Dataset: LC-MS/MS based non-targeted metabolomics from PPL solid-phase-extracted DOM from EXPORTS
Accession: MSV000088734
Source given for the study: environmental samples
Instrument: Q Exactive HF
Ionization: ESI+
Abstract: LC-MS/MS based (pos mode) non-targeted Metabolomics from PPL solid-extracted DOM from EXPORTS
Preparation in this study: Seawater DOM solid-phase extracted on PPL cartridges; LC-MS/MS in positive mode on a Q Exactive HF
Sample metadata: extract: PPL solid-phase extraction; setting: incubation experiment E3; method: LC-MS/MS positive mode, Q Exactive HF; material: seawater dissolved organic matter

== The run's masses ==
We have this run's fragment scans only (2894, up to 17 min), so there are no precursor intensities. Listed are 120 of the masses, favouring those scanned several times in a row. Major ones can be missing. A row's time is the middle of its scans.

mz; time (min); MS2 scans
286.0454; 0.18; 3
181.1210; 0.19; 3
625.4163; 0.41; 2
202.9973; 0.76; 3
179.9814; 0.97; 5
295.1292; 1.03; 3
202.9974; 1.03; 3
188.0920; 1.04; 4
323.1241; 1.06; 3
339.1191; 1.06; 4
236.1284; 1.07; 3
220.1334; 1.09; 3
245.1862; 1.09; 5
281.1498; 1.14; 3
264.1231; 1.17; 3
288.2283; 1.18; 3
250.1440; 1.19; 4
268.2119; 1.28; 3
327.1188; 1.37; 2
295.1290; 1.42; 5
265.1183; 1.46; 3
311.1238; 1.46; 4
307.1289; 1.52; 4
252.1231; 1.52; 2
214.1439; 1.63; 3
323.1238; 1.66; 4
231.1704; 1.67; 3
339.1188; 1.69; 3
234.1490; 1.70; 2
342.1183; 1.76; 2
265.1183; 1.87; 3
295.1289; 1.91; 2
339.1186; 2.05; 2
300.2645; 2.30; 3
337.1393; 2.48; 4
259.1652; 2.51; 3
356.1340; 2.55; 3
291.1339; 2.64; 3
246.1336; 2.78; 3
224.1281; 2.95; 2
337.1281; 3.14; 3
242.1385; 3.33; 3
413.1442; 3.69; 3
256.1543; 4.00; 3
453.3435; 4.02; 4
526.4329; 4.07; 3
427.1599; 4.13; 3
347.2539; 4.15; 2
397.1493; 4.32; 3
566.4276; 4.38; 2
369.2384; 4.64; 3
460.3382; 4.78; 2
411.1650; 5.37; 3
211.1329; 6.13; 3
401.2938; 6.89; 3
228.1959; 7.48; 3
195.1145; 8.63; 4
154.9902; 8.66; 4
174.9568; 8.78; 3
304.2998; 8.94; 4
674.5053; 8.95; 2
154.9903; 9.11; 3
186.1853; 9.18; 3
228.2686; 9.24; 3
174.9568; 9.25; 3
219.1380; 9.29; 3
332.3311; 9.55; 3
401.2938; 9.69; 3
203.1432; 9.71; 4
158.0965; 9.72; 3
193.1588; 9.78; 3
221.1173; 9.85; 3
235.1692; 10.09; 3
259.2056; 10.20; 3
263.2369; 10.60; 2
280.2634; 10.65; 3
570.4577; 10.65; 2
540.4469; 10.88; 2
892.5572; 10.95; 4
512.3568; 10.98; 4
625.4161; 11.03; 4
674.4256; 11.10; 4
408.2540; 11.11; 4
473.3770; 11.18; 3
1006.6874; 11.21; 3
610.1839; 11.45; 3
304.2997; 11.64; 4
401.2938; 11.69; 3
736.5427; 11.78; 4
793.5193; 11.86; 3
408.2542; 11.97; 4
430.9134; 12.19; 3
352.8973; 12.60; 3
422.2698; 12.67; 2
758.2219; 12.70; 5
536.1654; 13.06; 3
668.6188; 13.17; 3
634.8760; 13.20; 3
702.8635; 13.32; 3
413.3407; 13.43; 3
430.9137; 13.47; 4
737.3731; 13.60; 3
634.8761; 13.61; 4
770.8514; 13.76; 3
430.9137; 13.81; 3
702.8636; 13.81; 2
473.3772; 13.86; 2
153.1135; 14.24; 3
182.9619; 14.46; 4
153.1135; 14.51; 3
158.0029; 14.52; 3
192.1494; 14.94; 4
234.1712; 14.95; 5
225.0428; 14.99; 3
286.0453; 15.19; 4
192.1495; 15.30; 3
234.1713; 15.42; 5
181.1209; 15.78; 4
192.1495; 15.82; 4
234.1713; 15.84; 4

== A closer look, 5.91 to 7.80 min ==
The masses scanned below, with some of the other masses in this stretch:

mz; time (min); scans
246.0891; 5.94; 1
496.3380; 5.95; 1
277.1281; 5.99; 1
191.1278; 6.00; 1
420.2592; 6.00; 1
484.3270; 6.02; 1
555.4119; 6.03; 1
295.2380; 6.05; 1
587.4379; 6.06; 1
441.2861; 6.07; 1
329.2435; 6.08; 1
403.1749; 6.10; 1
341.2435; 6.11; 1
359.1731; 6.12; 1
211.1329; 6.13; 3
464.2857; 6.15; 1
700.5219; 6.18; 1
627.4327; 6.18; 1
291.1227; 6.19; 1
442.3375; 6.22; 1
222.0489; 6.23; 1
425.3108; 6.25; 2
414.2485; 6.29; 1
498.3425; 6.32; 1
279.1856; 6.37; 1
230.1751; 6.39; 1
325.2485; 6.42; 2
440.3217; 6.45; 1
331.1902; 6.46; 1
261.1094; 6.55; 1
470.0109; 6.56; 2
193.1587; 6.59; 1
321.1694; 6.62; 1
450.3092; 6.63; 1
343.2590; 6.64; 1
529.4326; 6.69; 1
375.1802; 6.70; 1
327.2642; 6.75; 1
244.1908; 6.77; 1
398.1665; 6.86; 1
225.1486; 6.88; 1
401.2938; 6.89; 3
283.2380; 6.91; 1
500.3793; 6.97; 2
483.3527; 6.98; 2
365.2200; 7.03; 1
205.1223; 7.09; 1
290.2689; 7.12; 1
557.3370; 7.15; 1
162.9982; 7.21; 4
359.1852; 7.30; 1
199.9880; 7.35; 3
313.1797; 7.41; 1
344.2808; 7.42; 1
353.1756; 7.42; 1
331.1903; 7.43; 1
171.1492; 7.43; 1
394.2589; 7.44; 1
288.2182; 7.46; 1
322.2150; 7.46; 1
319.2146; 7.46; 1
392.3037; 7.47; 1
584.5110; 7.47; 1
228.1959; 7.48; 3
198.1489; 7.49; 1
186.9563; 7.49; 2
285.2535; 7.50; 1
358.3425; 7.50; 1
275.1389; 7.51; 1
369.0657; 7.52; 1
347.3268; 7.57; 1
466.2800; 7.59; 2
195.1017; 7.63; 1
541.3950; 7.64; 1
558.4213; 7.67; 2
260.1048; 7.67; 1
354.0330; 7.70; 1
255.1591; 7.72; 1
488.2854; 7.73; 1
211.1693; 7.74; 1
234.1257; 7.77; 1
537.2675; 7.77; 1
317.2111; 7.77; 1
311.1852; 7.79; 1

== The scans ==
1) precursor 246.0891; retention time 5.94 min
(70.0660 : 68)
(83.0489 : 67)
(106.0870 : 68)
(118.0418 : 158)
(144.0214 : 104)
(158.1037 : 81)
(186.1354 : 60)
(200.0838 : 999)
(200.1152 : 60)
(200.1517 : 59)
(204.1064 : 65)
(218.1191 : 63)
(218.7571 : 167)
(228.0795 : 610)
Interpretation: Best ion formula, uncertain: C11H17ClNO3+. Another ion of the same compound would help confirm this. Confidence 0.85.
Annotated peaks:
70.0660 C4H8N+
83.0489 C5H7O+
106.0870 C4H12NO2+
118.0418 C5H9ClN+
144.0214 C6H7ClNO+
200.0838 C10H15ClNO+
228.0795 C11H15ClNO2+

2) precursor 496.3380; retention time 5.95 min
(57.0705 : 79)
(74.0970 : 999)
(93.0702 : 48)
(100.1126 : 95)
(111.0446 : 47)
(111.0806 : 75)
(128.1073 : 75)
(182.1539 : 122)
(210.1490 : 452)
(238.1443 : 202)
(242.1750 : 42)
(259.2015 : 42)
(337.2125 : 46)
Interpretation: Best ion formula, uncertain: C26H46N3O6+. Another ion of the same compound would help confirm this. Confidence 0.85.
Annotated peaks:
57.0705 C4H9+
74.0970 C4H12N+
93.0702 C7H9+
100.1126 C6H14N+
111.0446 C6H7O2+
111.0806 C7H11O+
128.1073 C7H14NO+
182.1539 C11H20NO+
210.1490 C12H20NO2+
238.1443 C13H20NO3+
242.1750 C13H24NO3+
259.2015 C13H27N2O3+
337.2125 C18H29N2O4+

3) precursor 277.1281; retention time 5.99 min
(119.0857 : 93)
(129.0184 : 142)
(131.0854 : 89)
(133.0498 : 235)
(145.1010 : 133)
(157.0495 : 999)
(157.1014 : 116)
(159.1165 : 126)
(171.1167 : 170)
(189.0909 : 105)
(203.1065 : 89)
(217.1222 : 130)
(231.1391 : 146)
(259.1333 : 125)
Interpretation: [M+H]+ of C12H20O7; best candidate, uncertain: Triethyl citrate, CCOC(=O)CC(O)(CC(=O)OCC)C(=O)OCC. Confidence 0.61.
Annotated peaks:
119.0857 C9H11+
129.0184 C5H5O4+
131.0854 C10H11+
133.0498 C5H9O4+
145.1010 C11H13+
157.0495 C7H9O4+
Possible structures for C12H20O7 [M+H]+ (probability):
Triethyl citrate, CCOC(=O)CC(O)(CC(=O)OCC)C(=O)OCC: 0.61
other: 0.39

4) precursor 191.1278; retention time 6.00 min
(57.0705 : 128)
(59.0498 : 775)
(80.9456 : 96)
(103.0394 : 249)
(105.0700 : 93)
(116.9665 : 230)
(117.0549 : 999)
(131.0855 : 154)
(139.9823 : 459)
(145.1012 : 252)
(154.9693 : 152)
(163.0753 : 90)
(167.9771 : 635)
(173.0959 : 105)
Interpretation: Ion C9H19O4+, likely [M+H]+ of C9H18O4; structure open. Confidence 0.91.
Annotated peaks:
57.0705 C4H9+
59.0498 C3H7O+
103.0394 C4H7O3+
105.0700 C8H9+
117.0549 C5H9O3+

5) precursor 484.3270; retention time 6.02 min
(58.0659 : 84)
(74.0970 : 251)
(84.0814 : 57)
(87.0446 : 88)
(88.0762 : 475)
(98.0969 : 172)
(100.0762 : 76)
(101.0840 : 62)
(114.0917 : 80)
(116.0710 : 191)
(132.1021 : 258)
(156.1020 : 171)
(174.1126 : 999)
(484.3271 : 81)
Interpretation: Best ion formula, uncertain: C26H46NO7+. Confidence 0.85. Class: Organooxygen compounds.
Annotated peaks:
58.0659 C3H8N+
74.0970 C4H12N+
84.0814 C5H10N+
87.0446 C4H7O2+
88.0762 C4H10NO+
98.0969 C6H12N+
100.0762 C5H10NO+
114.0917 C6H12NO+
116.0710 C5H10NO2+
132.1021 C6H14NO2+
156.1020 C8H14NO2+
174.1126 C8H16NO3+
484.3271 C26H46NO7+ (precursor)

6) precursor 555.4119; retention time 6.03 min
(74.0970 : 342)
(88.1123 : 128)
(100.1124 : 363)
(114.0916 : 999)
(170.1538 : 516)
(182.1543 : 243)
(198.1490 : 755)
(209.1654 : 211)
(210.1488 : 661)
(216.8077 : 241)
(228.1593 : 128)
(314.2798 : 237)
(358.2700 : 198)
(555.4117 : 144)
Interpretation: Ion C29H55N4O6+, likely [M+H]+ of C29H54N4O6; structure open. Confidence 0.98. Class: Fatty Acyls.
Annotated peaks:
74.0970 C4H12N+
88.1123 C5H14N+
100.1124 C6H14N+
114.0916 C6H12NO+
170.1538 C10H20NO+
182.1543 C11H20NO+
198.1490 C11H20NO2+
209.1654 C12H21N2O+
210.1488 C12H20NO2+
228.1593 C12H22NO3+
358.2700 C18H36N3O4+
555.4117 C29H55N4O6+ (precursor)

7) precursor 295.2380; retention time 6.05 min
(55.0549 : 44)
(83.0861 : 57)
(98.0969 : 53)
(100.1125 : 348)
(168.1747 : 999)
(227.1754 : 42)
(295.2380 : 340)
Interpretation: The ion is C17H31N2O2+. Confidence 0.97.
Annotated peaks:
55.0549 C4H7+
83.0861 C6H11+
98.0969 C6H12N+
100.1125 C6H14N+
168.1747 C11H22N+
227.1754 C12H23N2O2+
295.2380 C17H31N2O2+ (precursor)

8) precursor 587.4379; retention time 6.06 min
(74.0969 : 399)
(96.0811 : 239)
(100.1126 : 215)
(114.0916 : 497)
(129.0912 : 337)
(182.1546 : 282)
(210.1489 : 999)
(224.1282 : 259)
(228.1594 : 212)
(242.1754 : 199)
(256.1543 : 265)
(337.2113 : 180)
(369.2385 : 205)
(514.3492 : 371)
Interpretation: Ion C30H59N4O7+, likely [M+NH4]+ of C30H55N3O7; structure open. Confidence 0.80.
Annotated peaks:
74.0969 C4H12N+
96.0811 C6H10N+
100.1126 C6H14N+
114.0916 C6H12NO+
129.0912 C7H13O2+
182.1546 C11H20NO+
210.1489 C12H20NO2+
224.1282 C12H18NO3+
228.1594 C12H22NO3+
242.1754 C13H24NO3+
256.1543 C13H22NO4+
369.2385 C19H33N2O5+
514.3492 C26H48N3O7+

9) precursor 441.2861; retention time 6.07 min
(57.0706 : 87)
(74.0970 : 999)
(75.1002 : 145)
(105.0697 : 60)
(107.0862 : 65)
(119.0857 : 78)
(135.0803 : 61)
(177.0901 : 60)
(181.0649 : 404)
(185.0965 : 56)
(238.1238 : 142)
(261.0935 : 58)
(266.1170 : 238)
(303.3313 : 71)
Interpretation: Low-mass fragments fit 119.0857 C9H11+, 107.0862 C8H11+, 105.0697 C8H9+, 74.0970 C4H12N+. Formula candidates: C25H37N4O3+ 0.28.

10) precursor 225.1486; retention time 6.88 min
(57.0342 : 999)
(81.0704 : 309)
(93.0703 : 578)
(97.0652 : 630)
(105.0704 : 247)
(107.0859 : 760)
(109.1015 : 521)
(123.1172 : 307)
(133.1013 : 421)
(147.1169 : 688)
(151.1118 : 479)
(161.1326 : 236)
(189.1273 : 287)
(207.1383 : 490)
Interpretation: Ion C13H21O3+, likely [M+H]+ of C13H20O3; structure open. Confidence 0.84.
Annotated peaks:
57.0342 C3H5O+
81.0704 C6H9+
93.0703 C7H9+
97.0652 C6H9O+
105.0704 C8H9+
107.0859 C8H11+
109.1015 C8H13+
123.1172 C9H15+
133.1013 C10H13+
147.1169 C11H15+
151.1118 C10H15O+
161.1326 C12H17+
189.1273 C13H17O+
207.1383 C13H19O2+

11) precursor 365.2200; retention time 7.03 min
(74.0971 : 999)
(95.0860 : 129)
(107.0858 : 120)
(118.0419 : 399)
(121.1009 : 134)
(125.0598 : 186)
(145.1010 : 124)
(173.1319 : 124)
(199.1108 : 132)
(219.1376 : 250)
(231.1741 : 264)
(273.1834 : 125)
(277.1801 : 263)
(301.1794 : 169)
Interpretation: Low-mass fragments fit 125.0598 C7H9O2+, 107.0858 C8H11+, 95.0860 C7H11+, 74.0971 C4H12N+.

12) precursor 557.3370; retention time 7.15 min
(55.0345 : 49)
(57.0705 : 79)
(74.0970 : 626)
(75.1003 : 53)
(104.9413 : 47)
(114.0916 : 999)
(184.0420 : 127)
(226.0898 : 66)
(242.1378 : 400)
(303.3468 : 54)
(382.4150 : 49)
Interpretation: Low-mass fragments fit 114.0916 C6H12NO+, 74.0970 C4H12N+, 57.0705 C4H9+.

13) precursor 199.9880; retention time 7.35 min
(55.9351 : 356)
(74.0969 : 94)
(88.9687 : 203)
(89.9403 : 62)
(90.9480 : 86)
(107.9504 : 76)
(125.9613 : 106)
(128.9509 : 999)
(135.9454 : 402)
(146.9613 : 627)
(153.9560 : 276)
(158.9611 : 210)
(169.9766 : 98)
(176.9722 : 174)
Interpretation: Reads as inorganic or metal-containing ion. Confidence 0.80.

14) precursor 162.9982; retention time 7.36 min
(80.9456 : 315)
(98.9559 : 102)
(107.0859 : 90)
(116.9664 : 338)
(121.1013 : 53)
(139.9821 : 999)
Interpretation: Reads as inorganic or metal-containing ion. This scan alone may not settle the call. Confidence 0.78.

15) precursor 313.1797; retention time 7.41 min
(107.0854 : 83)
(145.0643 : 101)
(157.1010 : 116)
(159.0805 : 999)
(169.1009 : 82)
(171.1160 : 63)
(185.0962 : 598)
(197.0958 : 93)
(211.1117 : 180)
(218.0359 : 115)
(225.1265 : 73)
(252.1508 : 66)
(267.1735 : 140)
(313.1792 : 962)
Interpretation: Ion C20H25O3+, likely [M+H]+ of C20H24O3; structure open. Confidence 0.79. Class: Prenol lipids.
Annotated peaks:
107.0854 C8H11+
145.0643 C10H9O+
157.1010 C12H13+
159.0805 C11H11O+
169.1009 C13H13+
185.0962 C13H13O+
197.0958 C14H13O+
211.1117 C15H15O+
313.1792 C20H25O3+ (precursor)
Possible structures (probability):
C=C(C)c1ccc2c(c1)C(=O)CC1C(C)(C(=O)O)CCCC21C as [M+H]+ (in silico): 0.09
15-Hydroxy-7-oxodehydroabietic acid, CC(C)(O)c1ccc2c(c1)C(=O)CC1C(C)(C(=O)O)CCCC21C as [M+H-H2O]+: 0.08
other: 0.83

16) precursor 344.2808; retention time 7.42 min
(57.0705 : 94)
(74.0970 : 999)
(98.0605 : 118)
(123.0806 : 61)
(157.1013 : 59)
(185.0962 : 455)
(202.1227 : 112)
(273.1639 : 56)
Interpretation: Low-mass fragments fit 123.0806 C8H11O+, 98.0605 C5H8NO+, 74.0970 C4H12N+, 57.0705 C4H9+.

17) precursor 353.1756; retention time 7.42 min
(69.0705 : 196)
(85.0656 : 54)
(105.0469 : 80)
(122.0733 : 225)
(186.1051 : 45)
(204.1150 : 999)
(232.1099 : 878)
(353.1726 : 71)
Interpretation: Ion C16H31Cl2N2O2+, likely [M+H]+ of C16H30Cl2N2O2; structure open. Confidence 0.88.
Annotated peaks:
69.0705 C5H9+
85.0656 C5H9O+
105.0469 C5H10Cl+
122.0733 C5H13ClN+
186.1051 C10H17ClN+
204.1150 C10H19ClNO+
232.1099 C11H19ClNO2+
353.1726 C16H31Cl2N2O2+ (precursor)
Possible structures for C16H30Cl2N2O2 [M+H]+ (probability):
O=C(CCCCC(=O)NCCCCCCl)NCCCCCCl (in silico): 0.14
other: 0.86

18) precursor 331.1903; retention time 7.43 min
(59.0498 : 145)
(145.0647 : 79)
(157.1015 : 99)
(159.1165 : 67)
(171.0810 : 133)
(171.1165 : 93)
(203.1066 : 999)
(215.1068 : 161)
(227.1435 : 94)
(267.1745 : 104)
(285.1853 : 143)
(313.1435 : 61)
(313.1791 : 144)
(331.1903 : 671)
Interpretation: The ion is C20H27O4+. This scan alone may not settle the call. Confidence 0.97.
Annotated peaks:
59.0498 C3H7O+
145.0647 C10H9O+
157.1015 C12H13+
159.1165 C12H15+
171.0810 C12H11O+
171.1165 C13H15+
203.1066 C13H15O2+
215.1068 C14H15O2+
227.1435 C16H19O+
267.1745 C19H23O+
285.1853 C19H25O2+
331.1903 C20H27O4+ (precursor)

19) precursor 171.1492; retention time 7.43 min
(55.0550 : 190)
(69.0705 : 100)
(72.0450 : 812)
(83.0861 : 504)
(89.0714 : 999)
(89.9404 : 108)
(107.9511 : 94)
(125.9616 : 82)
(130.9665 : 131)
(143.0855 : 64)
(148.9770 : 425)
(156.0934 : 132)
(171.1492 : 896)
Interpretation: Ion C9H19N2O+, likely [M+H]+ of C9H18N2O; structure open. Confidence 0.88.
Annotated peaks:
55.0550 C4H7+
69.0705 C5H9+
72.0450 C3H6NO+
83.0861 C6H11+
89.0714 C3H9N2O+
171.1492 C9H19N2O+ (precursor)
Possible structures for C9H18N2O [M+H]+ (probability):
3-Cyclohexyl-1,1-dimethylurea, CN(C)C(=O)NC1CCCCC1: 0.49
other: 0.51

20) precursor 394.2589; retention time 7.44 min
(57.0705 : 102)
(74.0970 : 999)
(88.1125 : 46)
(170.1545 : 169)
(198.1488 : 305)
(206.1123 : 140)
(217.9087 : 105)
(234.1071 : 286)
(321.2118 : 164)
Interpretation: Best ion formula, uncertain: C22H36NO5+. Confidence 0.69.
Annotated peaks:
57.0705 C4H9+
74.0970 C4H12N+
88.1125 C5H14N+
170.1545 C10H20NO+
198.1488 C11H20NO2+

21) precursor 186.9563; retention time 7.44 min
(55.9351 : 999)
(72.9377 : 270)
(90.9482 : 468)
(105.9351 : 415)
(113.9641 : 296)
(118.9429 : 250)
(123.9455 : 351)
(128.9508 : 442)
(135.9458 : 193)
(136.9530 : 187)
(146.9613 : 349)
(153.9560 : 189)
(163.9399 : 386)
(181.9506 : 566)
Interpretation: Reads as inorganic or metal-containing ion. Confidence 0.80.

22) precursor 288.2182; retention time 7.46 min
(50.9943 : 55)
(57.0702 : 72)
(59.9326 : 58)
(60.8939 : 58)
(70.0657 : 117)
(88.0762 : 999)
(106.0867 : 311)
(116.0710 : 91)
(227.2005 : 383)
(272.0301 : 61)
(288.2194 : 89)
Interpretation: Best ion formula, uncertain: C15H30NO4+. Confidence 0.57.
Annotated peaks:
57.0702 C4H9+
70.0657 C4H8N+
88.0762 C4H10NO+
106.0867 C4H12NO2+
116.0710 C5H10NO2+
227.2005 C14H27O2+
288.2194 C15H30NO4+ (precursor)

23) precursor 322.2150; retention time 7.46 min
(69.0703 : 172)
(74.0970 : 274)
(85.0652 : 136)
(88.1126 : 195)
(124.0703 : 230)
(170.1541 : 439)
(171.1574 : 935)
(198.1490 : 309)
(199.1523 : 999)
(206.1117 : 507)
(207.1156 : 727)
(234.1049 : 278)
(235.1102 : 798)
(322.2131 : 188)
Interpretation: Low-mass fragments fit 170.1541 C10H20NO+, 88.1126 C5H14N+, 85.0652 C5H9O+, 74.0970 C4H12N+, 69.0703 C5H9+.

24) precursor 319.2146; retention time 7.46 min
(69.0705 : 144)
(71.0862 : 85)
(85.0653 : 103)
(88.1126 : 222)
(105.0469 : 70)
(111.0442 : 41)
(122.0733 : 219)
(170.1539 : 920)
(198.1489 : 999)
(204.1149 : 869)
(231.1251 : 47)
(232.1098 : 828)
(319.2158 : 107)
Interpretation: Low-mass fragments fit 170.1539 C10H20NO+, 88.1126 C5H14N+, 85.0653 C5H9O+, 71.0862 C5H11+, 69.0705 C5H9+.

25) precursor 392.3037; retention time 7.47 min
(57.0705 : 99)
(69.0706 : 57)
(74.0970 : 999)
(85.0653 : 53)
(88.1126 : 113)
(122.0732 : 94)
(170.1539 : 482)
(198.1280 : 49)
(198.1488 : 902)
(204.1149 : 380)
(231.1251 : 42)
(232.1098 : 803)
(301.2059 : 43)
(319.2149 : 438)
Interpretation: Low-mass fragments fit 88.1126 C5H14N+, 85.0653 C5H9O+, 74.0970 C4H12N+, 69.0706 C5H9+, 57.0705 C4H9+.

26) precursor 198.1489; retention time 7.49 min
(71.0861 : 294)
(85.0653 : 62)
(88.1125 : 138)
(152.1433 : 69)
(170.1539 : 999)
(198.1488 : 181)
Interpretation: Tentatively 6-oxo-6-(pentylamino)hexanoic acid, CCCCCNC(=O)CCCCC(=O)O or a related isomer (C11H21NO3, [M+H-H2O]+). Confidence 0.51.
Annotated peaks:
71.0861 C5H11+
85.0653 C5H9O+
88.1125 C5H14N+
152.1433 C10H18N+
170.1539 C10H20NO+
198.1488 C11H20NO2+ (precursor)
Possible structures for C11H21NO3 [M+H-H2O]+ (probability):
6-oxo-6-(pentylamino)hexanoic acid, CCCCCNC(=O)CCCCC(=O)O: 0.24
6-(2-methylbutylamino)-6-oxohexanoic acid, CCC(C)CNC(=O)CCCCC(=O)O: 0.16
6-(3-methylbutylamino)-6-oxohexanoic acid, CC(C)CCNC(=O)CCCCC(=O)O: 0.05
other: 0.55

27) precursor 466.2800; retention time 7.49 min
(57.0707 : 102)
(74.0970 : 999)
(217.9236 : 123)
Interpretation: Low-mass fragments fit 74.0970 C4H12N+. Formula candidates: C25H40NO7+ 0.45.

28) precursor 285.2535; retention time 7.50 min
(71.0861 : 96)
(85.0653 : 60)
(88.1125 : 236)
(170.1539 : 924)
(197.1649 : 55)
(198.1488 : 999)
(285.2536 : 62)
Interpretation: [M+H]+ of C16H32N2O2; best candidate, uncertain: N,N'-dipentylhexanediamide, CCCCCNC(=O)CCCCC(=O)NCCCCC. Confidence 0.59. Class: Fatty Acyls.
Annotated peaks:
71.0861 C5H11+
85.0653 C5H9O+
88.1125 C5H14N+
170.1539 C10H20NO+
197.1649 C11H21N2O+
198.1488 C11H20NO2+
285.2536 C16H33N2O2+ (precursor)
Possible structures for C16H32N2O2 [M+H]+ (probability):
N,N'-dipentylhexanediamide, CCCCCNC(=O)CCCCC(=O)NCCCCC: 0.59
N,N'-bis(3-methylbutyl)hexanediamide, CC(C)CCNC(=O)CCCCC(=O)NCCC(C)C: 0.06
other: 0.35

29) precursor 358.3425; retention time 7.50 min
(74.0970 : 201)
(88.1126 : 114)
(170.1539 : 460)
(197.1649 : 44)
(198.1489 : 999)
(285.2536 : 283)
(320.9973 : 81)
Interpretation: Low-mass fragments fit 170.1539 C10H20NO+, 88.1126 C5H14N+, 74.0970 C4H12N+. Formula candidates: C20H44N3O2+ 0.40.

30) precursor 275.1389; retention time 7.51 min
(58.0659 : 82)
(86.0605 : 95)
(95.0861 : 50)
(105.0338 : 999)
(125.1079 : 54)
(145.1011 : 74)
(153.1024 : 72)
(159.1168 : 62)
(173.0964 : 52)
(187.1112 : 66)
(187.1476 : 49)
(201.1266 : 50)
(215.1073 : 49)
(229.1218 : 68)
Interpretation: Best ion formula, uncertain: C15H19N2O3+. Another ion of the same compound would help confirm this. Confidence 0.69.
Annotated peaks:
58.0659 C3H8N+
86.0605 C4H8NO+
95.0861 C7H11+
105.0338 C7H5O+
125.1079 C7H13N2+
145.1011 C11H13+
153.1024 C8H13N2O+
159.1168 C12H15+
173.0964 C12H13O+
215.1073 C14H15O2+

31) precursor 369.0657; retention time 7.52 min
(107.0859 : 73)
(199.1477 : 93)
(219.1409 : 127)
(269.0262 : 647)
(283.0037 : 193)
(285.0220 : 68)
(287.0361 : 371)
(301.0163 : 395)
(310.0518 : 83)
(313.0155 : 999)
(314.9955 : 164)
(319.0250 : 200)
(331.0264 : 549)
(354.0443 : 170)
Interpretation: Low-mass fragments fit 107.0859 C8H11+.

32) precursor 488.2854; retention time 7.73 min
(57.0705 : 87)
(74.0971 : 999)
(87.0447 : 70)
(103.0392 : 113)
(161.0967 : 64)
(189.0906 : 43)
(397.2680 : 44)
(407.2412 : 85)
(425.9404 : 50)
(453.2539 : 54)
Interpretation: Low-mass fragments fit 103.0392 C4H7O3+, 87.0447 C4H7O2+, 74.0971 C4H12N+, 57.0705 C4H9+.

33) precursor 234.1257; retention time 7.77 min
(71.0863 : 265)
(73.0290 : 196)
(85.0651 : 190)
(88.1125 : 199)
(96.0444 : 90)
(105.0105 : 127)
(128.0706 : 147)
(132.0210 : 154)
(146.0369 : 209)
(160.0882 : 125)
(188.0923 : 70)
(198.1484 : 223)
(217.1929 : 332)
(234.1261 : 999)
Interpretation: Losses from the precursor: HCl to 198.1484. Low-mass fragments fit 128.0706 C6H10NO2+, 96.0444 C5H6NO+, 88.1125 C5H14N+, 85.0651 C5H9O+, 73.0290 C3H5O2+.

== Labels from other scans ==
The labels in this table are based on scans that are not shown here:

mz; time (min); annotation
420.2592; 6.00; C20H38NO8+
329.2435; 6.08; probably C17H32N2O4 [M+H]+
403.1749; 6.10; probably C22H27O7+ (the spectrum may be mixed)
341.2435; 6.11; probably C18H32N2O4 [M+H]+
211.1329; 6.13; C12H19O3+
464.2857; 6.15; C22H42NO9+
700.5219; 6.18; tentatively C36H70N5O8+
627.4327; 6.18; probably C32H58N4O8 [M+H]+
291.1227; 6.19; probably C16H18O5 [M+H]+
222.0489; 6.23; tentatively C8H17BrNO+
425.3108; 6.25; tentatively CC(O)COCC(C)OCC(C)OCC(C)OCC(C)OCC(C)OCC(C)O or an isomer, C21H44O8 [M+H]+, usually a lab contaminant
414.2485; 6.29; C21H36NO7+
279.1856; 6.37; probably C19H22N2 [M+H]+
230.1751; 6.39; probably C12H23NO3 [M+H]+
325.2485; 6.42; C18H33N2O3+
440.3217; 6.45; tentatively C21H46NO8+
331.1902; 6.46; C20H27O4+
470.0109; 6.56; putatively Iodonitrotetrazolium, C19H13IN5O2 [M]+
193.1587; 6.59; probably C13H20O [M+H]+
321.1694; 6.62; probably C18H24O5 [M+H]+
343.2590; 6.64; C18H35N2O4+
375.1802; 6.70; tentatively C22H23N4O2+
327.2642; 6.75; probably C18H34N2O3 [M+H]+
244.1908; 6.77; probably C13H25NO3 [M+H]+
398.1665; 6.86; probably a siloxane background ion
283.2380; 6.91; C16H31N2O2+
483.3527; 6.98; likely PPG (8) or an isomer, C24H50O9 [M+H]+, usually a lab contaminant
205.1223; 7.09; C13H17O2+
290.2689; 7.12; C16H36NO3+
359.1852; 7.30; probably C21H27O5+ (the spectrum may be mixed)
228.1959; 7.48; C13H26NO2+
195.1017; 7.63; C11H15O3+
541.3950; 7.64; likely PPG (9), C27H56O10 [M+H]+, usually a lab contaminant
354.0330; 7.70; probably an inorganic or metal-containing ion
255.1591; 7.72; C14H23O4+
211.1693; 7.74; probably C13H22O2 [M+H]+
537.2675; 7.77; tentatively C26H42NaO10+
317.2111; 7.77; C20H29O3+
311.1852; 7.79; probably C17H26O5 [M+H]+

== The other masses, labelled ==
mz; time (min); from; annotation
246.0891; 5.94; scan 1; tentatively C11H17ClNO3+
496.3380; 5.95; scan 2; tentatively C26H46N3O6+
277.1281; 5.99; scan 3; tentatively Triethyl citrate, C12H20O7 [M+H]+, usually a lab contaminant
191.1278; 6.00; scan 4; probably C9H18O4 [M+H]+
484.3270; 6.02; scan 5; tentatively C26H46NO7+
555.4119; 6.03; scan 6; probably C29H54N4O6 [M+H]+
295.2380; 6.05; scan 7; C17H31N2O2+
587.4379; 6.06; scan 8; probably C30H55N3O7 [M+NH4]+
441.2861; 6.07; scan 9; no label
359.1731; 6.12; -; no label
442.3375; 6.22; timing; probably [M+NH4]+ of the molecule that gives 425.3108 (tentatively CC(O)COCC(C)OCC(C)OCC(C)OCC(C)OCC(C)OCC(C)O or an isomer), usually a lab contaminant
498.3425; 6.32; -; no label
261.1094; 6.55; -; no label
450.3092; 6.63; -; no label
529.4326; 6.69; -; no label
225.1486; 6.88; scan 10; probably C13H20O3 [M+H]+
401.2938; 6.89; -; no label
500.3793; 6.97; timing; probably [M+NH4]+ of the molecule that gives 483.3527 (likely PPG (8) or an isomer), usually a lab contaminant
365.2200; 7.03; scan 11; no label
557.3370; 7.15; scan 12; no label
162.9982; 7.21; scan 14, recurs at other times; probably an inorganic or metal-containing ion (perhaps background, or a peak's tail)
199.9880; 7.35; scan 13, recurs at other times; probably an inorganic or metal-containing ion (perhaps background, or a peak's tail)
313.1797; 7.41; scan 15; probably C20H24O3 [M+H]+
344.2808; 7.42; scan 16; no label
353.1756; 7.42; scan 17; probably C16H30Cl2N2O2 [M+H]+
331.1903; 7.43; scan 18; probably C20H27O4+
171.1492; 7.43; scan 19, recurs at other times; probably C9H18N2O [M+H]+ (perhaps background, or a peak's tail)
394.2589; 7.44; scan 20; tentatively C22H36NO5+
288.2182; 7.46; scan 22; tentatively C15H30NO4+
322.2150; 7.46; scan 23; no label
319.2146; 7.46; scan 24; no label
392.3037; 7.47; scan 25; no label
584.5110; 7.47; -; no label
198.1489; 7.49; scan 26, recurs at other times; tentatively 6-oxo-6-(pentylamino)hexanoic acid or an isomer, C11H21NO3 [M+H-H2O]+ (perhaps background, or a peak's tail)
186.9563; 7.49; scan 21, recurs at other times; probably an inorganic or metal-containing ion (perhaps background, or a peak's tail)
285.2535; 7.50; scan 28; tentatively N,N'-dipentylhexanediamide, C16H32N2O2 [M+H]+, usually a lab contaminant
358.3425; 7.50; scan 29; no label
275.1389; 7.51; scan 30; tentatively C15H19N2O3+
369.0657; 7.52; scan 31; no label
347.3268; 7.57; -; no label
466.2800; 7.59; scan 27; no label
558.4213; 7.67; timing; probably [M+NH4]+ of the molecule that gives 541.3950 (likely PPG (9)), usually a lab contaminant
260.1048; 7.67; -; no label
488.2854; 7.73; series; likely an ethoxylated polymer, one of a series 44.026 Da apart in neutral mass
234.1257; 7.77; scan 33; no label

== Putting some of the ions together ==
- At 6.25 min, 2 masses probably come from one molecule, tentatively CC(O)COCC(C)OCC(C)OCC(C)OCC(C)OCC(C)OCC(C)O or an isomer (C21H44O8), usually a lab contaminant: 425.3108 [M+H]+ and 442.3375 [M+NH4]+.
- At 6.98 min, 2 masses probably come from one molecule, likely PPG (8) or an isomer (C24H50O9), usually a lab contaminant: 483.3527 [M+H]+ and 500.3793 [M+NH4]+.
- At 7.64 min, 2 masses probably come from one molecule, likely PPG (9) (C27H56O10), usually a lab contaminant: 541.3950 [M+H]+ and 558.4213 [M+NH4]+.